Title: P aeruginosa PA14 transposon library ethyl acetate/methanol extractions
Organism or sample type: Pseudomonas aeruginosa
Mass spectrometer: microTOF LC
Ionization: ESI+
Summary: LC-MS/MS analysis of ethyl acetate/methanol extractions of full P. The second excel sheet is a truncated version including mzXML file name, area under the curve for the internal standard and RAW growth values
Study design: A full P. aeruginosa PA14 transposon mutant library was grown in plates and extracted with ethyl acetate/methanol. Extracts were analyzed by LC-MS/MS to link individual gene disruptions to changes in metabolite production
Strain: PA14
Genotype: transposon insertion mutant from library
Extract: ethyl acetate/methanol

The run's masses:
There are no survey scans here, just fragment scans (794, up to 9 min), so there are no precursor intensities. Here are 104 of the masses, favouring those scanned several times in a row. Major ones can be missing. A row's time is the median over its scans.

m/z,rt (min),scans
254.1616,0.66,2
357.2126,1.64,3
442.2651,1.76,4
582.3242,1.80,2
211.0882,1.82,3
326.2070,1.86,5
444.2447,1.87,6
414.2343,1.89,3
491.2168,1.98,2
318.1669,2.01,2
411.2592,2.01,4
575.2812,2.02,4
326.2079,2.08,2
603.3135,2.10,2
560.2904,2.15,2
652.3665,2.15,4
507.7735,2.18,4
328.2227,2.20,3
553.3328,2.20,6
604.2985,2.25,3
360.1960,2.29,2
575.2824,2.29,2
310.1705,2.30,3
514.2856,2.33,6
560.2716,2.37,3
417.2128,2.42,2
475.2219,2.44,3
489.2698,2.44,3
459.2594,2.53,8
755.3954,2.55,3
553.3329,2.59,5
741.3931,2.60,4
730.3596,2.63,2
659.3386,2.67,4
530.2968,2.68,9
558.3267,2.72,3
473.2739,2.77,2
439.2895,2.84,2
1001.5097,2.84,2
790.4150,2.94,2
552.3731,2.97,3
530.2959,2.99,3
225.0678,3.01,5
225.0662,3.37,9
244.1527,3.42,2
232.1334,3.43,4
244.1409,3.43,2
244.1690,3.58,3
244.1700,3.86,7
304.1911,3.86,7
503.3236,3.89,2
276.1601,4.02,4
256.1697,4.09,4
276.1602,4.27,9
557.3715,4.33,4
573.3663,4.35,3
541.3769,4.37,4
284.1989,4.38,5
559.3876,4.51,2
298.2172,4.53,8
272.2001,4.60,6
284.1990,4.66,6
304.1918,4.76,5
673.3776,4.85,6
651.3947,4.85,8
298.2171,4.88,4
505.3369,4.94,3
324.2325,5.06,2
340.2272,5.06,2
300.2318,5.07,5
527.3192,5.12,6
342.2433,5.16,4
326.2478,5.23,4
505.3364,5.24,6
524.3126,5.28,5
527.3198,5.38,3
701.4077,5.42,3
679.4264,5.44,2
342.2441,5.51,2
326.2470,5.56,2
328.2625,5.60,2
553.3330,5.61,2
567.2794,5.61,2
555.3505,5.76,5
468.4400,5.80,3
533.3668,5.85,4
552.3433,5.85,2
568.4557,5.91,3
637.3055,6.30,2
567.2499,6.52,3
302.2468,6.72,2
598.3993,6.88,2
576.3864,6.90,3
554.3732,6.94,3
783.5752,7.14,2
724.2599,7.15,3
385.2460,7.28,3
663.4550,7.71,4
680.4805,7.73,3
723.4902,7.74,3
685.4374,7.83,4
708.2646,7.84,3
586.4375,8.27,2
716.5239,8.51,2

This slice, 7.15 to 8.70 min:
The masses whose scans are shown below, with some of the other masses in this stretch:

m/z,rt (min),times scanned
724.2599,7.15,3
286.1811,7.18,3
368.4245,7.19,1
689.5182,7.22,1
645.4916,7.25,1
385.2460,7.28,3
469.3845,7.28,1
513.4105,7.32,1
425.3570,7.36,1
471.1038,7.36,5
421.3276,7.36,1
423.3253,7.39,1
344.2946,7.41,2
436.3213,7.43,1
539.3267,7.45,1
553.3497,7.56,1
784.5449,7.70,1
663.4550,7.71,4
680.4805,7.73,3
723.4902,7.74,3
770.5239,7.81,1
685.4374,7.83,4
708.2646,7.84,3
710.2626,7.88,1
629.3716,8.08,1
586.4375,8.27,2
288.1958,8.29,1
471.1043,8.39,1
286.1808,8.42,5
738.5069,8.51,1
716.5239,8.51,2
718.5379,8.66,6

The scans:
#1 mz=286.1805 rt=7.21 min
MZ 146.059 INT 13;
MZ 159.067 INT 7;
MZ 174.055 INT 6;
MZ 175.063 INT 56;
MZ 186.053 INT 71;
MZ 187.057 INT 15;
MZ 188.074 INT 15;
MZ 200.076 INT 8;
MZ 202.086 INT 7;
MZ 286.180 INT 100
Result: Likely calcium adduct ion: CaC15H29NNa+. Confidence 0.79.

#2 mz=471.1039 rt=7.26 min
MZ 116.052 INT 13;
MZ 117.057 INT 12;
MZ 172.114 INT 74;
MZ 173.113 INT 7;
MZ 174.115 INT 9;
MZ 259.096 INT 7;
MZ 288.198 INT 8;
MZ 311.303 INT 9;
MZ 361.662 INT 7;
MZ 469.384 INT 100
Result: Best ion formula, uncertain: C26H16N4NaO4+. Another ion of the same compound would help confirm this.

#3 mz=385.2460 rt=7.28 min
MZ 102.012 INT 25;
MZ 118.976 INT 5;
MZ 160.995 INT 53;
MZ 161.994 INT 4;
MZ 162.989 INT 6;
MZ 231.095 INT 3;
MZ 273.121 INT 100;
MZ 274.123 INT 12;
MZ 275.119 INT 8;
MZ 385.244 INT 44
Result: Likely formula C19H36N4S2 ([M+H]+, ion C19H37N4S2+). Confidence 0.83.
Peaks: 385.244: precursor | 273.121: C11H21N4S2+
Ranked candidates for C19H36N4S2 [M+H]+: 4,6-bis(octylsulfanyl)-1,3,5-triazin-2-amine, CCCCCCCCSc1nc(N)nc(SCCCCCCCC)n1, p=0.23 | 6-(dioctylamino)-1H-1,3,5-triazine-2,4-dithione, CCCCCCCCN(CCCCCCCC)c1nc(=S)[nH]c(=S)[nH]1, p=0.09 | CCCCC(CC)CSc1nc(N)nc(SCC(CC)CCCC)n1 (in silico), p=0.07 | 6-[bis(2-ethylhexyl)amino]-1H-1,3,5-triazine-2,4-dithione, CCCCC(CC)CN(CC(CC)CCCC)c1nc(=S)[nH]c(=S)[nH]1, p=0.03 | something else, p=0.58

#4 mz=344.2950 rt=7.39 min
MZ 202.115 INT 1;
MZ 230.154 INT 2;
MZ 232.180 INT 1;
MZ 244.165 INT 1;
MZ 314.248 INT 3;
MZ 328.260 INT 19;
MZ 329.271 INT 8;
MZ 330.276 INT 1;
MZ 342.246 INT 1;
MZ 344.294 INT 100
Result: Best ion formula, uncertain: C23H38NO+. Confidence 0.64.
Peaks: 344.294: precursor | 328.260: C22H34NO+ (CH4 lost) | 314.248: C21H32NO+ (C2H6 lost) | 230.154: C15H20NO+

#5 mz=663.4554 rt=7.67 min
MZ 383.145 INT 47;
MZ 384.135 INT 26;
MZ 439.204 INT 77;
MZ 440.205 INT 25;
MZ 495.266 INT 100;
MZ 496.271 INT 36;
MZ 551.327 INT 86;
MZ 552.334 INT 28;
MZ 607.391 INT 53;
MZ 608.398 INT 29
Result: Likely Tris(2,4-di-tert-butylphenyl)phosphate, CC(C)(C)c1ccc(OP(=O)(Oc2ccc(C(C)(C)C)cc2C(C)(C)C)Oc2ccc(C(C)(C)C)cc2C(C)(C)C)c(C(C)(C)C)c1 (C42H63O4P, [M+H]+). Confidence 0.83. Likely class: Organic phosphoric acids and derivatives.
Peaks: 607.391: C38H56O4P+ (C4H8 lost) | 551.327: C34H48O4P+ | 495.266: C30H40O4P+ | 439.204: C26H32O4P+ | 383.145: C22H24O4P+
Ranked candidates for C42H63O4P [M+H]+: Tris(2,4-di-tert-butylphenyl)phosphate, CC(C)(C)c1ccc(OP(=O)(Oc2ccc(C(C)(C)C)cc2C(C)(C)C)Oc2ccc(C(C)(C)C)cc2C(C)(C)C)c(C(C)(C)C)c1, p=0.83 | something else, p=0.17

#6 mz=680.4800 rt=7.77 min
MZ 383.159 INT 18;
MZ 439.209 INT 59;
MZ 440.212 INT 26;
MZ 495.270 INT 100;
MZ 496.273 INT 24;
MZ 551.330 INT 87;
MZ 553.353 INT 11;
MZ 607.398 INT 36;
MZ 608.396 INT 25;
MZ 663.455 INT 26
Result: Appears at about the same time as scan 5, and together they fit one molecule, C42H63O4P, as [M+H]+ there and [M+NH4]+ here. Likely Tris(2,4-di-tert-butylphenyl)phosphate, CC(C)(C)c1ccc(OP(=O)(Oc2ccc(C(C)(C)C)cc2C(C)(C)C)Oc2ccc(C(C)(C)C)cc2C(C)(C)C)c(C(C)(C)C)c1 (C42H63O4P, [M+NH4]+). Confidence 0.81. Likely class: Organic phosphoric acids and derivatives.
Peaks: 663.455: C42H64O4P+ (NH3 lost) | 607.398: C38H56O4P+ (C4H11N lost) | 551.330: C34H48O4P+ | 495.270: C30H40O4P+
Ranked candidates for C42H63O4P [M+NH4]+: Tris(2,4-di-tert-butylphenyl)phosphate, CC(C)(C)c1ccc(OP(=O)(Oc2ccc(C(C)(C)C)cc2C(C)(C)C)Oc2ccc(C(C)(C)C)cc2C(C)(C)C)c(C(C)(C)C)c1, p=0.81 | something else, p=0.19

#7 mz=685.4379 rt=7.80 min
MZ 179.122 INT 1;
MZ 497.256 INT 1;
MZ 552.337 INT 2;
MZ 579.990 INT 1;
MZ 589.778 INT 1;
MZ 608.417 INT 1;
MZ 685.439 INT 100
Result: [M+Na]+ of C42H63O4P; a weak lead is Tris(2,4-di-tert-butylphenyl)phosphate, CC(C)(C)c1ccc(OP(=O)(Oc2ccc(C(C)(C)C)cc2C(C)(C)C)Oc2ccc(C(C)(C)C)cc2C(C)(C)C)c(C(C)(C)C)c1 or something close to it. Another ion of the same compound would help confirm this. Confidence 0.70.

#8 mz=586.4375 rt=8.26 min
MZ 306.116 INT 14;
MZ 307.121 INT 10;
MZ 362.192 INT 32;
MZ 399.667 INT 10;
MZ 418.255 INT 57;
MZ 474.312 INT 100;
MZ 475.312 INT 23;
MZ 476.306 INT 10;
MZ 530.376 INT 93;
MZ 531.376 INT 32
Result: Likely formula C36H60NO3P ([M+H]+, ion C36H61NO3P+). Confidence 0.77. Likely class: Benzene and substituted derivatives.
Peaks: 530.376: C32H53NO3P+ (C4H8 lost) | 474.312: C28H45NO3P+ | 418.255: C24H37NO3P+ | 362.192: C20H29NO3P+
Ranked candidates for C36H60NO3P [M+H]+: CCCCN(CCCC)P(=O)(Oc1ccc(C(C)(C)C)cc1C(C)(C)C)Oc1ccc(C(C)(C)C)cc1C(C)(C)C (in silico), p=0.11 | CC(C)(C)c1cc(C(C)(C)C)c(OP(N)(=O)Oc2c(C(C)(C)C)cc(C(C)(C)C)cc2C(C)(C)C)c(C(C)(C)C)c1 (in silico), p=0.03 | something else, p=0.86

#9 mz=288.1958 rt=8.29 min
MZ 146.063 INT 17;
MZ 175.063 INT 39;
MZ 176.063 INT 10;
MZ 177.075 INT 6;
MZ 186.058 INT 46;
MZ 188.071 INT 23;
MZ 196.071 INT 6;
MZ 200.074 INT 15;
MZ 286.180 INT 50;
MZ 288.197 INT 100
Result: Best ion formula, uncertain: C18H26NO2+. This scan alone may not settle the call.

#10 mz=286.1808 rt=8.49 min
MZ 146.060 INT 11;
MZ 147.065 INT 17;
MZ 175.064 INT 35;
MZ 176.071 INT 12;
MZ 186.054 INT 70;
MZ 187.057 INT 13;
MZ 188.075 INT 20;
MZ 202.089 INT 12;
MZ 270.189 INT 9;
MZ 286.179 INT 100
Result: Likely formula C18H23NO2 ([M+H]+, ion C18H24NO2+). Confidence 0.79.
Peaks: 286.179: precursor | 186.054: C11H8NO2+ | 176.071: C10H10NO2+ | 146.060: C9H8NO+
Ranked candidates for C18H23NO2 [M+H]+: 1-hydroxy-2-(non-1-en-1-yl)quinolin-4-one, CCCCCCCC=Cc1cc(=O)c2ccccc2n1O, p=0.14 | 1-hydroxy-2-[(E)-non-2-enyl]quinolin-4-one, CCCCCCC=CCc1cc(=O)c2ccccc2n1O, p=0.04 | something else, p=0.82

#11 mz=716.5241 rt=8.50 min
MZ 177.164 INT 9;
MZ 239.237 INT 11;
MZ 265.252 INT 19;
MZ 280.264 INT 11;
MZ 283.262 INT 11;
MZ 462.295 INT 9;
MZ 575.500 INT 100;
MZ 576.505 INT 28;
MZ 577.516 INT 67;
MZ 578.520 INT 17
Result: Likely formula C39H74NO8P ([M+H]+, ion C39H75NO8P+). Confidence 0.92. Likely class: Glycerophospholipids.
Peaks: 575.500: C37H67O4+ | 462.295: C23H45NO6P+ | 283.262: C18H35O2+ | 280.264: C18H34NO+ | 265.252: C18H33O+ | 239.237: C16H31O+ | 177.164: C13H21+

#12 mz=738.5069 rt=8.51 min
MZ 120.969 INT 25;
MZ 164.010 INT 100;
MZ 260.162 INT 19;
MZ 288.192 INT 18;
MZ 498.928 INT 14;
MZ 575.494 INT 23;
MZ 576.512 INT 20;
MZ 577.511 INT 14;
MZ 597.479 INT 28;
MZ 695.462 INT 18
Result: Elutes with scan 11, and the two masses fit one molecule, C39H74NO8P, as [M+H]+ there and [M+Na]+ here. Tentatively the lipid PE 34:2 (C39H74NO8P, [M+Na]+). Confidence 0.58.
Peaks: 695.462: C37H69NaO8P+ (C2H5N lost) | 288.192: C16H27NNaO2+ | 120.969: C2H2O4P+

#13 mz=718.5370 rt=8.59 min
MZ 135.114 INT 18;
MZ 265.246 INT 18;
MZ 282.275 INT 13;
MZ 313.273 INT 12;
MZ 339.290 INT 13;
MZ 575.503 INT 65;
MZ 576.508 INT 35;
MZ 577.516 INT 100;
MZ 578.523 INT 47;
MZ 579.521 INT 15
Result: Likely formula C39H76NO8P ([M+H]+, ion C39H77NO8P+). Confidence 0.84. Likely class: Glycerophospholipids. This scan alone may not settle the call.
Peaks: 578.523: C33H73NO4P+ | 577.516: C37H69O4+ | 576.508: C33H71NO4P+ | 575.503: C37H67O4+ | 339.290: C21H39O3+ | 313.273: C19H37O3+

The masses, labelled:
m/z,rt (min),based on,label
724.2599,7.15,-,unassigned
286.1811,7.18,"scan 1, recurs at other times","probably a calcium adduct ion (perhaps background, or a peak's tail)"
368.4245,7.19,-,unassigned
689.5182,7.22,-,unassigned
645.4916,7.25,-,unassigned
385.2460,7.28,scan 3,probably C19H36N4S2 [M+H]+
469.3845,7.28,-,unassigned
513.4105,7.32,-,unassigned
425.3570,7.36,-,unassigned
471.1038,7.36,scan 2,tentatively C26H16N4NaO4+
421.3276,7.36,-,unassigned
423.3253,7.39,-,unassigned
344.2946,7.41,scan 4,tentatively C23H38NO+
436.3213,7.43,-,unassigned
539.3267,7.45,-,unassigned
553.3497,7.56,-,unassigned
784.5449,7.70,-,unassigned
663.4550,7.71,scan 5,"likely Tris(2,4-di-tert-butylphenyl)phosphate, C42H63O4P [M+H]+, usually a lab contaminant"
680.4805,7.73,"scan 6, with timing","probably [M+NH4]+ of the molecule that gives 663.4550 (likely Tris(2,4-di-tert-butylphenyl)phosphate), usually a lab contaminant"
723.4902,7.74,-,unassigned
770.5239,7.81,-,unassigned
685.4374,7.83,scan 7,"tentatively Tris(2,4-di-tert-butylphenyl)phosphate or an isomer, C42H63O4P [M+Na]+, usually a lab contaminant"
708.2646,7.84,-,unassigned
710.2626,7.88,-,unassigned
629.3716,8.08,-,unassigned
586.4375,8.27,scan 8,probably C36H60NO3P [M+H]+
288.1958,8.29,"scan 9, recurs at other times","tentatively C18H26NO2+ (perhaps background, or a peak's tail)"
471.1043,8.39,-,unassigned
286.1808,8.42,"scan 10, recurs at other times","probably C18H23NO2 [M+H]+ (perhaps background, or a peak's tail)"
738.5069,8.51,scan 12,"tentatively PE 34:2, C39H74NO8P [M+Na]+"
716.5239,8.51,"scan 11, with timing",probably [M+H]+ of the molecule that gives 738.5069 (tentatively PE 34:2)
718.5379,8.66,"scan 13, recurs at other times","probably C39H76NO8P [M+H]+ (perhaps background, or a peak's tail)"

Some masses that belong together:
- At 7.71 min, 2 masses probably come from one molecule, likely Tris(2,4-di-tert-butylphenyl)phosphate (C42H63O4P), usually a lab contaminant: 663.4550 [M+H]+ and 680.4805 [M+NH4]+.
- At 8.51 min, 2 masses probably come from one molecule, tentatively PE 34:2 (C39H74NO8P): 738.5069 [M+Na]+ and 716.5239 [M+H]+.